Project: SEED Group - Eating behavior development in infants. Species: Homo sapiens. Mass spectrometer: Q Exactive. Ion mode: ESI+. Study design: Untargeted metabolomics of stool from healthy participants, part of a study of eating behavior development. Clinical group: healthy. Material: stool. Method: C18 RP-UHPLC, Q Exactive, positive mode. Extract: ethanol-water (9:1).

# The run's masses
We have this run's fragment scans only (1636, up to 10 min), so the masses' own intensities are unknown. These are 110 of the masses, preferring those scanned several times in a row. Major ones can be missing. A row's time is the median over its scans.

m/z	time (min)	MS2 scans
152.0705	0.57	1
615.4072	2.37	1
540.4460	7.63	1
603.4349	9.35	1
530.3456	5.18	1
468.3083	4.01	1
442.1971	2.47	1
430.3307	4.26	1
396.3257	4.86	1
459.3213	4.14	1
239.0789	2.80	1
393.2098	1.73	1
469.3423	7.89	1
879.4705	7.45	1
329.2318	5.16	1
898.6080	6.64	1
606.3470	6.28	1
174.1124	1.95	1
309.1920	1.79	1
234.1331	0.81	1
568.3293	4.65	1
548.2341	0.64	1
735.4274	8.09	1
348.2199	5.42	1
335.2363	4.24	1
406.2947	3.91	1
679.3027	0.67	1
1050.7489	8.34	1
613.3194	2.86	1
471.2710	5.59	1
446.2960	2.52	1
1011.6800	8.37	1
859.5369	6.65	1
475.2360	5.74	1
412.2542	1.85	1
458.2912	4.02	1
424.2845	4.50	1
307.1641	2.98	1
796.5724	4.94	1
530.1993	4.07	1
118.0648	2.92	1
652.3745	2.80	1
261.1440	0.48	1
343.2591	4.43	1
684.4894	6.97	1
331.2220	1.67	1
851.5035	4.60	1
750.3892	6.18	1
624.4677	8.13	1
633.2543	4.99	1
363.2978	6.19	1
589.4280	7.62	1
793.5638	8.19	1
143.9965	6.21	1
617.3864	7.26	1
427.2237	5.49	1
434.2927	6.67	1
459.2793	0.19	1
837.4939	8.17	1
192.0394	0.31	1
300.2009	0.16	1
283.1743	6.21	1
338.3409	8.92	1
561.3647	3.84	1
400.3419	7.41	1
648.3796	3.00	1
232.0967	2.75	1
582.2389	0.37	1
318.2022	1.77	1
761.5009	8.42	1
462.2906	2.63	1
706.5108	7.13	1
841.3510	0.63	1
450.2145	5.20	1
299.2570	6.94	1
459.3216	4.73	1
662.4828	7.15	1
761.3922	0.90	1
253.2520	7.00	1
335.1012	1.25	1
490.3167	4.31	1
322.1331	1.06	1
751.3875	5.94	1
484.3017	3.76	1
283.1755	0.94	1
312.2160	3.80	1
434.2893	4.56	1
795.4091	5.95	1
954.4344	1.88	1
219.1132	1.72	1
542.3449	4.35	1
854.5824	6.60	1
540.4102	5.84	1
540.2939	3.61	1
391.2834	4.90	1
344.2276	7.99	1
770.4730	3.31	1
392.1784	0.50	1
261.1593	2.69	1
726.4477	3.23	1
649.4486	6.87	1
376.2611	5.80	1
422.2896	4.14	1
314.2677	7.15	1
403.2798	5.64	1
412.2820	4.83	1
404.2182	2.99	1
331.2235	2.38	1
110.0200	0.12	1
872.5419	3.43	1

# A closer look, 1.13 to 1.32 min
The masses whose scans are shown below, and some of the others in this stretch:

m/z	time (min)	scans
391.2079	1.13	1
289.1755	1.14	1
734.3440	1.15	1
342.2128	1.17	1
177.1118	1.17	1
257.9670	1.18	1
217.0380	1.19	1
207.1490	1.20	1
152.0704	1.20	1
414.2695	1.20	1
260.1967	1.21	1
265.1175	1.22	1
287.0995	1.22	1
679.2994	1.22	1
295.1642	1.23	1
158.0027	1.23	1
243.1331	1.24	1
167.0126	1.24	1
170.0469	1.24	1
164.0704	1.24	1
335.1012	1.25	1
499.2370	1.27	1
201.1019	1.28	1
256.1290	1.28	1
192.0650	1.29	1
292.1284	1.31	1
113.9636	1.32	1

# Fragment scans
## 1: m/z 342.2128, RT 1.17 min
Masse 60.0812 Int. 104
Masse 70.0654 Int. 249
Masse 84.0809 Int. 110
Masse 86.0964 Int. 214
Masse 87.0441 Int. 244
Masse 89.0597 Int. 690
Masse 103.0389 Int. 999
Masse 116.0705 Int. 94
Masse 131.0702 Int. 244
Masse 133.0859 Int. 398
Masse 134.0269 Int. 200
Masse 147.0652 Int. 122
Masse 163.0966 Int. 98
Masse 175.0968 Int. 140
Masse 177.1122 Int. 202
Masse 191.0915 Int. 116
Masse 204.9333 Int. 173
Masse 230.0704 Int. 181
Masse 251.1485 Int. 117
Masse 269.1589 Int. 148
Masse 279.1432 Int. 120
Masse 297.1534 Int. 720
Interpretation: The ion is C14H32NO8+. (p = 0.98).
Peaks: 297.1534 C12H25O8+ (C2H7N lost); 279.1432 C12H23O7+; 269.1589 C11H25O7+ (C3H7NO lost); 251.1485 C11H23O6+ (C3H9NO2 lost); 177.1122 C8H17O4+; 175.0968 C8H15O4+; 163.0966 C7H15O4+; 147.0652 C6H11O4+; 131.0702 C6H11O3+; 103.0389 C4H7O3+; 89.0597 C4H9O2+; 87.0441 C4H7O2+

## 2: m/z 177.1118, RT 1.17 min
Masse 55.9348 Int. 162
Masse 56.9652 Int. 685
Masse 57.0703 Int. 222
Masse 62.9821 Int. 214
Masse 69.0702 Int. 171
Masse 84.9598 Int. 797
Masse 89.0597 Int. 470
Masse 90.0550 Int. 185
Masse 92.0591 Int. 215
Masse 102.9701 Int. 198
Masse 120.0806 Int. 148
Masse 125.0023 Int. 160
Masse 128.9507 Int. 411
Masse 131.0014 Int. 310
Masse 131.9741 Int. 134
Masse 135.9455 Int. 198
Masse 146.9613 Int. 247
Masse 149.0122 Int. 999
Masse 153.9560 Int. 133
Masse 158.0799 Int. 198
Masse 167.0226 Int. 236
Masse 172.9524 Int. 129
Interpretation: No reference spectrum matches. Formula: undetermined. Low-mass fragments fit 120.0806 C8H10N+, 89.0597 C4H9O2+, 69.0702 C5H9+, 57.0703 C4H9+. Often a marker: 89.0597 (polyethylene glycol unit); isomers are possible.

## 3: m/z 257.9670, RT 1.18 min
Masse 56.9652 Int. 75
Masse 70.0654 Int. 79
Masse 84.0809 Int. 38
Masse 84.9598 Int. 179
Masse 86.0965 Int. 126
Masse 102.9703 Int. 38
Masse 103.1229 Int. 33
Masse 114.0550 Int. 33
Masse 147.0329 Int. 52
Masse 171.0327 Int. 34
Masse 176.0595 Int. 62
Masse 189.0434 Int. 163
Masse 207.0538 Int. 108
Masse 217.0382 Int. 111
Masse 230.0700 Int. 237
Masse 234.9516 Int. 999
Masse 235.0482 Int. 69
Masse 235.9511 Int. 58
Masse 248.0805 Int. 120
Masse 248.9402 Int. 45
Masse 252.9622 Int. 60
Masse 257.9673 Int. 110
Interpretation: Reads as inorganic or metal-containing ion. (p = 0.80)

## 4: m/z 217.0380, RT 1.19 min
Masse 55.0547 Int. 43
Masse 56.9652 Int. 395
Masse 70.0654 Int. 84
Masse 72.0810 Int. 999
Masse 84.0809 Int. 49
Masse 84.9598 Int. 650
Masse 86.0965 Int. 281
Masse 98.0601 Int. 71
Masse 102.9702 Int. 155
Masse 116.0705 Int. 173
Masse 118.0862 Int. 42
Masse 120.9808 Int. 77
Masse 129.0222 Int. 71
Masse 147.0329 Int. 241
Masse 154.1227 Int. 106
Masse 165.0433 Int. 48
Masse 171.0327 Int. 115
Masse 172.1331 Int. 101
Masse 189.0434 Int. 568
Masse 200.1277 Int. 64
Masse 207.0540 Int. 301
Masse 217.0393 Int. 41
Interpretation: Probably not a sample metabolite as such: calcium adduct ion, CaC7H13O5+. (p = 0.51)

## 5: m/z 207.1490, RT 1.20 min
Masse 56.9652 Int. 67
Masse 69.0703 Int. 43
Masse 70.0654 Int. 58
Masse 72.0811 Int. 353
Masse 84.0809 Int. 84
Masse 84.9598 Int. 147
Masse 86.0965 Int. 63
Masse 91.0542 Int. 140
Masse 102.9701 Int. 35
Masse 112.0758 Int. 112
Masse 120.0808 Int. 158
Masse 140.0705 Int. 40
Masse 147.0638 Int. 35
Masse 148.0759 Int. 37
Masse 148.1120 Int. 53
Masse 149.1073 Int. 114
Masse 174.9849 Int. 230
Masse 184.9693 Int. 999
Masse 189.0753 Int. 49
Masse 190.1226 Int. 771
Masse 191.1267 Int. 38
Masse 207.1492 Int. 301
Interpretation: C12H19N2O+; most likely C12H18N2O as [M+H]+. No structure assigned. (p = 0.95).
Peaks: 207.1492 C12H19N2O+ precursor; 190.1226 C12H16NO+ (NH3 lost); 149.1073 C9H13N2+ (C3H6O lost); 148.1120 C10H14N+ (C2H5NO lost); 120.0808 C8H10N+ (C4H9NO lost); 112.0758 C6H10NO+ (C6H9N lost); 91.0542 C7H7+; 86.0965 C5H12N+; 84.0809 C5H10N+; 72.0811 C4H10N+; 70.0654 C4H8N+; 69.0703 C5H9+
Chance of each structure for C12H18N2O [M+H]+: 0.19 N-(4-aminobutyl)-2-phenylacetamide, NCCCCNC(=O)Cc1ccccc1 (in silico); 0.81 something else

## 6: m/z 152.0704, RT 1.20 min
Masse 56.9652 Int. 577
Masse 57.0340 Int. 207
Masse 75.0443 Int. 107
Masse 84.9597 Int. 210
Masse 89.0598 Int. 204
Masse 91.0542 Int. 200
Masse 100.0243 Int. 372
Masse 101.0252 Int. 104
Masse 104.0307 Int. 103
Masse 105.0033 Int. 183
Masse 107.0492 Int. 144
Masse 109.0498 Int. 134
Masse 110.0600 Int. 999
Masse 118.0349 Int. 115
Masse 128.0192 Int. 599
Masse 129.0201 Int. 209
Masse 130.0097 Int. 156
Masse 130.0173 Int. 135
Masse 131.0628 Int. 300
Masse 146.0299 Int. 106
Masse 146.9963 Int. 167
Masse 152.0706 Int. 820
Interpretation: C8H10NO2+; most likely C8H9NO2 as [M+H]+. No structure assigned.

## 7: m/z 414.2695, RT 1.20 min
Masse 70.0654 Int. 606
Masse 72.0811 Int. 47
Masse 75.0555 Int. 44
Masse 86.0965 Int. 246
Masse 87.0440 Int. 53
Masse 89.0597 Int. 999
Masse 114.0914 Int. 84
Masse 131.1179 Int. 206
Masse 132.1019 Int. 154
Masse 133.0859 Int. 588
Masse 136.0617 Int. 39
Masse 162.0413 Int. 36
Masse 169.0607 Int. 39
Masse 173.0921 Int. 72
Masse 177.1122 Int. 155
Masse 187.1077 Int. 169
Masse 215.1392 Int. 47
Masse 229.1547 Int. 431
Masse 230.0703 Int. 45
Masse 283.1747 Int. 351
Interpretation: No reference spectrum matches. Ranked ion formulas (unconfirmed): C18H40NO9+ 0.41. Low-mass fragments fit 173.0921 C7H13N2O3+, 132.1019 C6H14NO2+, 131.1179 C6H15N2O+, 114.0914 C6H12NO+, 89.0597 C4H9O2+, 87.0440 C4H7O2+, 86.0965 C5H12N+, 70.0654 C4H8N+. Often a marker: 89.0597 (polyethylene glycol unit), 86.0965 (leucine or isoleucine immonium), 70.0654 (proline immonium); isomers are possible.

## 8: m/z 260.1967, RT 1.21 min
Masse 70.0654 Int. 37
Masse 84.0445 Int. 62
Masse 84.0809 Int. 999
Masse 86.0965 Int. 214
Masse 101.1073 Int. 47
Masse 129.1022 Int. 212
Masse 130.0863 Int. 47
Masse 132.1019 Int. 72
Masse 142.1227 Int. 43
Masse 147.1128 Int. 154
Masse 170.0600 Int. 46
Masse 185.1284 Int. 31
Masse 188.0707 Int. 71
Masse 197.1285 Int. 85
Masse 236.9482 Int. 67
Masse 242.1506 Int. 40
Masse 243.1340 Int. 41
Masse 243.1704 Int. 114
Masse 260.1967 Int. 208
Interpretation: C12H25N3O3, [M+H]+: H-Lys-Leu-OH or an isomer (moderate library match). NCCCCC(N)C(=O)NC(CC(C)C)C(=O)O Alternative with the same formula: Lysyl-Isoleucine (CCC(C)C(NC(=O)C(N)CCCCN)C(=O)O).
Peaks: 260.1967 C12H26N3O3+ precursor; 243.1704 C12H23N2O3+ (NH3 lost); 147.1128 C6H15N2O2+; 132.1019 C6H14NO2+; 130.0863 C6H12NO2+; 129.1022 C6H13N2O+; 101.1073 C5H13N2+; 86.0965 C5H12N+; 84.0809 C5H10N+; 84.0445 C4H6NO+

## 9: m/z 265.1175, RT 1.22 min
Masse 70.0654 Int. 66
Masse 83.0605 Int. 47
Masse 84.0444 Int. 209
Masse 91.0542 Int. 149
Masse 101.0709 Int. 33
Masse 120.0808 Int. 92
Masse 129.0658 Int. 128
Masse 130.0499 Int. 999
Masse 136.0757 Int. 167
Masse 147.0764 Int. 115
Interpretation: Level 2: Phenylacetylglutamine | C13H16N2O4 | [M+H]+ | N=C(O)CCC(N=C(O)Cc1ccccc1)C(=O)O.
Peaks: 147.0764 C5H11N2O3+; 136.0757 C8H10NO+ from *N=C(O)Cc1ccccc1; 130.0499 C5H8NO3+ from *C(CCC(=N)O)C(=O)O; 129.0658 C5H9N2O2+; 101.0709 C4H9N2O+; 91.0542 C7H7+ benzyl/tropylium; 84.0444 C4H6NO+; 83.0605 C4H7N2+

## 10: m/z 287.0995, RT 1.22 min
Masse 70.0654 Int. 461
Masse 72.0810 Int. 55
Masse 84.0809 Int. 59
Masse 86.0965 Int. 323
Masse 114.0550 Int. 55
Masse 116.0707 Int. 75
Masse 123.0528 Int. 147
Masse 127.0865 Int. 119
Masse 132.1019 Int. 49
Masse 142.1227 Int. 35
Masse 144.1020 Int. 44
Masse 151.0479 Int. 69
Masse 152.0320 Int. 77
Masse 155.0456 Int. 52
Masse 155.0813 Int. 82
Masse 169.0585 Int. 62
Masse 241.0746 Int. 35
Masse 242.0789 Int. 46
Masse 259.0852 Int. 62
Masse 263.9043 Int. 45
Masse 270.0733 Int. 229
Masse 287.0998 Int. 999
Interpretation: Comes out with scan 9, and together they fit one molecule, C13H16N2O4, as [M+H]+ there and [M+Na]+ here. Likely Phenylacetylglutamine, NC(=O)CCC(NC(=O)Cc1ccccc1)C(=O)O (C13H16N2O4, [M+Na]+). A better scan would help confirm this. (p = 0.71).
Peaks: 287.0998 C13H16N2NaO4+ precursor; 270.0733 C13H13NNaO4+ (NH3 lost); 242.0789 C12H13NNaO3+ (CH3NO lost); 169.0585 C5H10N2NaO3+; 155.0813 C7H11N2O2+; 155.0456 C6H7N2O3+; 152.0320 C5H7NNaO3+; 151.0479 C5H8N2NaO2+; 144.1020 C7H14NO2+; 127.0865 C6H11N2O+; 123.0528 C4H8N2NaO+; 116.0707 C5H10NO2+; 114.0550 C5H8NO2+; 86.0965 C5H12N+; 84.0809 C5H10N+; 72.0810 C4H10N+; 70.0654 C4H8N+
Chance of each structure for C13H16N2O4 [M+Na]+: 0.71 Phenylacetylglutamine, NC(=O)CCC(NC(=O)Cc1ccccc1)C(=O)O; 0.29 something else

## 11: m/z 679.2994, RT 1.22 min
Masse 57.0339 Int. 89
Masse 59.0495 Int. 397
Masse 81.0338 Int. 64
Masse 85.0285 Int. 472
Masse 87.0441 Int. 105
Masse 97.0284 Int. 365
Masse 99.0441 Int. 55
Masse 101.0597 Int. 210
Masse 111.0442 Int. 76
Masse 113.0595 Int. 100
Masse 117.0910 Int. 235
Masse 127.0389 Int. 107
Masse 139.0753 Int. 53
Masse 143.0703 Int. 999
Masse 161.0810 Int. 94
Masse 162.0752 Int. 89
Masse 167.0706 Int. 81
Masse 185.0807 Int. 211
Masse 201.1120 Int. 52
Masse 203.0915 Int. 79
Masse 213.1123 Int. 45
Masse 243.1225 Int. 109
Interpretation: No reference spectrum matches. Ranked ion formulas (unconfirmed): C27H51O19+ 0.33. Low-mass fragments fit 167.0706 C9H11O3+, 143.0703 C7H11O3+, 127.0389 C6H7O3+, 117.0910 C6H13O2+, 113.0595 C6H9O2+, 111.0442 C6H7O2+, 101.0597 C5H9O2+, 99.0441 C5H7O2+, 97.0284 C5H5O2+, 87.0441 C4H7O2+, 85.0285 C4H5O2+, 81.0338 C5H5O+, 59.0495 C3H7O+, 57.0339 C3H5O+.

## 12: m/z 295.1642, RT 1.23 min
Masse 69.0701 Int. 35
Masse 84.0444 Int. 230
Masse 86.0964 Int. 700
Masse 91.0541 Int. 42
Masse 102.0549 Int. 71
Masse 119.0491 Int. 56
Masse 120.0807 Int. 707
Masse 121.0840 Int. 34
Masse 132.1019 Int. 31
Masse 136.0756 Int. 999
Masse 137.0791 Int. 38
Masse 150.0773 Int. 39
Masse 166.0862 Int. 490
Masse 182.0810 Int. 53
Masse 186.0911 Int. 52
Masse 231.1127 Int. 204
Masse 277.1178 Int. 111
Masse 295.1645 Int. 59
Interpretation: Formula C15H22N2O4, ion [M+H]+. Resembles H-Tyr-Leu-OH (CC(C)CC(NC(=O)C(N)Cc1ccc(O)cc1)C(=O)O) but not peak for peak; possibly an isomer.
Peaks: 295.1645 C15H23N2O4+ precursor; 166.0862 C9H12NO2+; 136.0756 C8H10NO+; 132.1019 C6H14NO2+; 120.0807 C8H10N+; 119.0491 C8H7O+; 91.0541 C7H7+; 86.0964 C5H12N+; 84.0444 C4H6NO+

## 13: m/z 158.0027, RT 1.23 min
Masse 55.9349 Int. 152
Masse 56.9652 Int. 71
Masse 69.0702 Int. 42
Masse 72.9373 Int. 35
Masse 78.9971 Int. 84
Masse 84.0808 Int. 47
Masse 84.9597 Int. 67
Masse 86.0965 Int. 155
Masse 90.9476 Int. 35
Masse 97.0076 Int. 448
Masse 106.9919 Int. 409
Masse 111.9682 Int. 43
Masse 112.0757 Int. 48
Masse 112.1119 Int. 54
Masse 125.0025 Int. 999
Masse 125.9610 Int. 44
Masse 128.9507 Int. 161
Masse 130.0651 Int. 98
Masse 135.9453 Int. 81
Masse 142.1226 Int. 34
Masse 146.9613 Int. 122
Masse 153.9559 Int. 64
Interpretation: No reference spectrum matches. Formula: undetermined.

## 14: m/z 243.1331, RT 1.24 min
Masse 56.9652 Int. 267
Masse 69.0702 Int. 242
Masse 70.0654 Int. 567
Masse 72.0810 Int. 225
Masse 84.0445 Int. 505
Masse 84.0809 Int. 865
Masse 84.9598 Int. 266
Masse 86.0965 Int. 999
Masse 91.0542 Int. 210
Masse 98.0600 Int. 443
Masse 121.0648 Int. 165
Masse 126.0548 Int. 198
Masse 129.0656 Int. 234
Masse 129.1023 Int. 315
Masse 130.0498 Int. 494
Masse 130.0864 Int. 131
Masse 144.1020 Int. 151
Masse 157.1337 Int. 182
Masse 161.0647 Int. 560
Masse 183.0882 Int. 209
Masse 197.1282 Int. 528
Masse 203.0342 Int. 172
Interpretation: Ion formula probably C11H19N2O4+. A better scan would help confirm this. (p = 0.66).
Peaks: 197.1282 C10H17N2O2+ (CH2O2 lost); 183.0882 C9H13NO3+•; 157.1337 C8H17N2O+ (C3H2O3 lost); 144.1020 C7H14NO2+ (C4H5NO2 lost); 130.0864 C6H12NO2+; 130.0498 C5H8NO3+; 129.1023 C6H13N2O+; 129.0656 C5H9N2O2+; 126.0548 C6H8NO2+; 121.0648 C8H9O+; 98.0600 C5H8NO+; 91.0542 C7H7+; 86.0965 C5H12N+; 84.0809 C5H10N+; 84.0445 C4H6NO+; 72.0810 C4H10N+; 70.0654 C4H8N+; 69.0702 C5H9+
Chance of each structure for C11H18N2O4 [M+H]+: 0.05 3-(5-butan-2-yl-3,6-dioxopiperazin-2-yl)propanoic acid, CCC(C)C1NC(=O)C(CCC(=O)O)NC1=O; 0.04 PyroglutamylIsoleucine, CCC(C)C(NC(=O)C1CCC(=O)N1)C(=O)O; 0.03 Pyroglutamylleucine, CC(C)CC(NC(=O)C1CCC(=O)N1)C(=O)O; 0.88 something else

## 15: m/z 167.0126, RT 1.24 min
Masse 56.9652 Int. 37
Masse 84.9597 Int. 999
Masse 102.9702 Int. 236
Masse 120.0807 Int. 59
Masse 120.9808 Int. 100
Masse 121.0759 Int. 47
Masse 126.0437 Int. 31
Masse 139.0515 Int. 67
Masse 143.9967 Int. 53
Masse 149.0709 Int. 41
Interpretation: Reads as inorganic or metal-containing ion. (p = 0.80)

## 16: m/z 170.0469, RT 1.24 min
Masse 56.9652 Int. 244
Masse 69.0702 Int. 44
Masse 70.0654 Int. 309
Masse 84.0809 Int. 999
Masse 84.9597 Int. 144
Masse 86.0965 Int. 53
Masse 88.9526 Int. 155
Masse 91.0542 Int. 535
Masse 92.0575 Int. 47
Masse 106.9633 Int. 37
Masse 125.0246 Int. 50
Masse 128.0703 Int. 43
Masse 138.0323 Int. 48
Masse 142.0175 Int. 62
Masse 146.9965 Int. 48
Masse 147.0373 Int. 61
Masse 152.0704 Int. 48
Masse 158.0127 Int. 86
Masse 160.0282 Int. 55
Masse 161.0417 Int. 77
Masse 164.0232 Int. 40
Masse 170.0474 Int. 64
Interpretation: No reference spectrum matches. Formula: undetermined. Low-mass fragments fit 91.0542 C7H7+. Often a marker: 91.0542 (benzyl or tropylium); isomers are possible.

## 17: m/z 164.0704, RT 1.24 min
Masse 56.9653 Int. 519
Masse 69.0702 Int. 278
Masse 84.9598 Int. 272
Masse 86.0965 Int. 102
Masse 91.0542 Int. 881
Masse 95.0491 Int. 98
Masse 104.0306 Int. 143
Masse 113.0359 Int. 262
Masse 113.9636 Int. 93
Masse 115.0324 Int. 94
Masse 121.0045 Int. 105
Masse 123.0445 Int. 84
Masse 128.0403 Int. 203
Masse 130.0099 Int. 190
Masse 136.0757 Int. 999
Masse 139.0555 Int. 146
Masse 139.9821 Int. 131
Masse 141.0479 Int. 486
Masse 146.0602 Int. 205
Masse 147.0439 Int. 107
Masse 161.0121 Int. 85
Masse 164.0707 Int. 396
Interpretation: The ion is C9H10NO2+.

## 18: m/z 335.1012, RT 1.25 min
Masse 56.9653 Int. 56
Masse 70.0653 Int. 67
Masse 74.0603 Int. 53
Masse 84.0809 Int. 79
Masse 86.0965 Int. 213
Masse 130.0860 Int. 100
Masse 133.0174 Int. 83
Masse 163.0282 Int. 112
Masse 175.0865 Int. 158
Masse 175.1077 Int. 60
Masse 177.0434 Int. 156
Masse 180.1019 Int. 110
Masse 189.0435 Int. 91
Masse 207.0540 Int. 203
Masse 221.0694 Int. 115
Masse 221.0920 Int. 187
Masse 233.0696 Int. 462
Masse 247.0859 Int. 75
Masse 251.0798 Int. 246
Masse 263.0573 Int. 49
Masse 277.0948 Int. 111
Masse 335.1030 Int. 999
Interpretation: Probably not a sample metabolite as such: calcium adduct ion, CaC10H21N3O7+. (p = 0.58)

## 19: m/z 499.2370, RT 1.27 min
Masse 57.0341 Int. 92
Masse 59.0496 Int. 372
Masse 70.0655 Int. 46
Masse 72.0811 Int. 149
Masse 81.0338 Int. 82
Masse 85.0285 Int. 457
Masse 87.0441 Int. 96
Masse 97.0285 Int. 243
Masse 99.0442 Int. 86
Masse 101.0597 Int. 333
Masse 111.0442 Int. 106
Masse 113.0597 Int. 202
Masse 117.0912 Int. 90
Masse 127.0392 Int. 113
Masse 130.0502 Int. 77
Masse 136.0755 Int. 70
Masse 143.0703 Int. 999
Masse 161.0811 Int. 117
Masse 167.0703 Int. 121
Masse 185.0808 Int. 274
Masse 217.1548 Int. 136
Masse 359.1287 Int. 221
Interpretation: C21H39O13+; most likely C21H38O13 as [M+H]+. No structure assigned. (p = 0.83).
Peaks: 185.0808 C9H13O4+; 167.0703 C9H11O3+; 161.0811 C7H13O4+; 143.0703 C7H11O3+; 127.0392 C6H7O3+; 117.0912 C6H13O2+; 113.0597 C6H9O2+; 111.0442 C6H7O2+; 101.0597 C5H9O2+; 99.0442 C5H7O2+; 97.0285 C5H5O2+; 87.0441 C4H7O2+; 85.0285 C4H5O2+; 81.0338 C5H5O+; 59.0496 C3H7O+; 57.0341 C3H5O+

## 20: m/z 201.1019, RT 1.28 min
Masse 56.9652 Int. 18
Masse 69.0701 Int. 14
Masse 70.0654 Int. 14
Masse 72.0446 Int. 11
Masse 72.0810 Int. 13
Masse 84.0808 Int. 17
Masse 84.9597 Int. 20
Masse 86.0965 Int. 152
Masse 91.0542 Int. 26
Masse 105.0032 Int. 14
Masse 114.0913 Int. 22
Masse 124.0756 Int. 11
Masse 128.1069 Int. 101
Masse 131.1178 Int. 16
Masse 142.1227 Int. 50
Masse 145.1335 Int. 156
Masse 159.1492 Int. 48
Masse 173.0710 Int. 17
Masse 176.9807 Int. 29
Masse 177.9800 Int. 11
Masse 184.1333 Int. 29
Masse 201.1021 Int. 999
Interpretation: Ion formula probably C12H13N2O+. Possibly formed in the source.

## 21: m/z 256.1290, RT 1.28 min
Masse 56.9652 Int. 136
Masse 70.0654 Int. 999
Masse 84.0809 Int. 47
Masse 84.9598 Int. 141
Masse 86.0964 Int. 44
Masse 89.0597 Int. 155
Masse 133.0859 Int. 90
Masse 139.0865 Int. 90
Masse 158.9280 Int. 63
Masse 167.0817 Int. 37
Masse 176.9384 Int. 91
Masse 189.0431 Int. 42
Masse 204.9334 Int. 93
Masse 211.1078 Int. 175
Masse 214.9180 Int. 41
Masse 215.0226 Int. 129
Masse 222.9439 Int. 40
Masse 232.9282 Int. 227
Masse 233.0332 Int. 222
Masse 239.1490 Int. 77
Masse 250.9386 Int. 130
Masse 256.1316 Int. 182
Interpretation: Ion formula probably C14H19NNaO2+. This ion alone may not settle the call.

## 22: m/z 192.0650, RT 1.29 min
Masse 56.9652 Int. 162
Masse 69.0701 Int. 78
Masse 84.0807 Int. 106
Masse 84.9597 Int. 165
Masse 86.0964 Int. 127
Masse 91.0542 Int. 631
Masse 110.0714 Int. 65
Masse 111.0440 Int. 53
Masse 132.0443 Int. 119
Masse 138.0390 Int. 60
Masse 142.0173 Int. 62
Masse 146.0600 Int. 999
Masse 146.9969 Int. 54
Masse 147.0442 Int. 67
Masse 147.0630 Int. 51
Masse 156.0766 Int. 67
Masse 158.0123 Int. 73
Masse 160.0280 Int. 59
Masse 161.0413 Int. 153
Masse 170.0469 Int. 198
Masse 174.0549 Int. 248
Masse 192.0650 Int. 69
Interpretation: C10H10NO3+; most likely C10H9NO3 as [M+H]+. No structure assigned. (p = 0.80).
Peaks: 192.0650 C10H10NO3+ precursor; 174.0549 C10H8NO2+ (H2O lost); 147.0442 C9H7O2+ (CH3NO lost); 146.0600 C9H8NO+ (CH2O2 lost); 132.0443 C8H6NO+ (C2H4O2 lost); 111.0440 C6H7O2+ (C4H3NO lost); 91.0542 C7H7+

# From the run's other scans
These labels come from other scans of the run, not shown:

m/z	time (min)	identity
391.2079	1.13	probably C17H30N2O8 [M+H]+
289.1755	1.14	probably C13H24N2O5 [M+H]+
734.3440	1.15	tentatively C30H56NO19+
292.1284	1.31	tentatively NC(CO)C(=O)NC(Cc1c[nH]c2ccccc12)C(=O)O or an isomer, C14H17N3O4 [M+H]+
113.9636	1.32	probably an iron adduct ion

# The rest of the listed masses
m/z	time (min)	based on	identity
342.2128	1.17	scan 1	C14H32NO8+
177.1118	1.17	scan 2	unlabelled
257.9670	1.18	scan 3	probably an inorganic or metal-containing ion
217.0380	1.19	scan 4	probably a calcium adduct ion
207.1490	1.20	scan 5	probably C12H18N2O [M+H]+
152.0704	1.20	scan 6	probably C8H9NO2 [M+H]+
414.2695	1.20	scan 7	unlabelled
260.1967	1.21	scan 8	tentatively H-Lys-Leu-OH or an isomer, C12H25N3O3 [M+H]+
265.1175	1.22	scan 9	putatively Phenylacetylglutamine, C13H16N2O4 [M+H]+
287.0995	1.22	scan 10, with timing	probably [M+Na]+ of the molecule that gives 265.1175 (putatively Phenylacetylglutamine)
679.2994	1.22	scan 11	unlabelled
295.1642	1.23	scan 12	tentatively H-Tyr-Leu-OH or an isomer, C15H22N2O4 [M+H]+
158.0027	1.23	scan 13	unlabelled
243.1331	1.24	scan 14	tentatively C11H19N2O4+
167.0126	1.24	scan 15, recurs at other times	probably an inorganic or metal-containing ion (perhaps background, or a peak's tail)
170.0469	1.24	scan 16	unlabelled
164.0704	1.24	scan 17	probably C9H10NO2+
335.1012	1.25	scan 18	probably a calcium adduct ion
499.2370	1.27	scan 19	probably C21H38O13 [M+H]+
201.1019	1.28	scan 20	tentatively C12H13N2O+
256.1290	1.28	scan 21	tentatively C14H19NNaO2+
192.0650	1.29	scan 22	probably C10H9NO3 [M+H]+

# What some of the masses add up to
- At 1.22 min, 2 masses probably come from one molecule, putatively Phenylacetylglutamine (C13H16N2O4): 265.1175 [M+H]+ and 287.0995 [M+Na]+.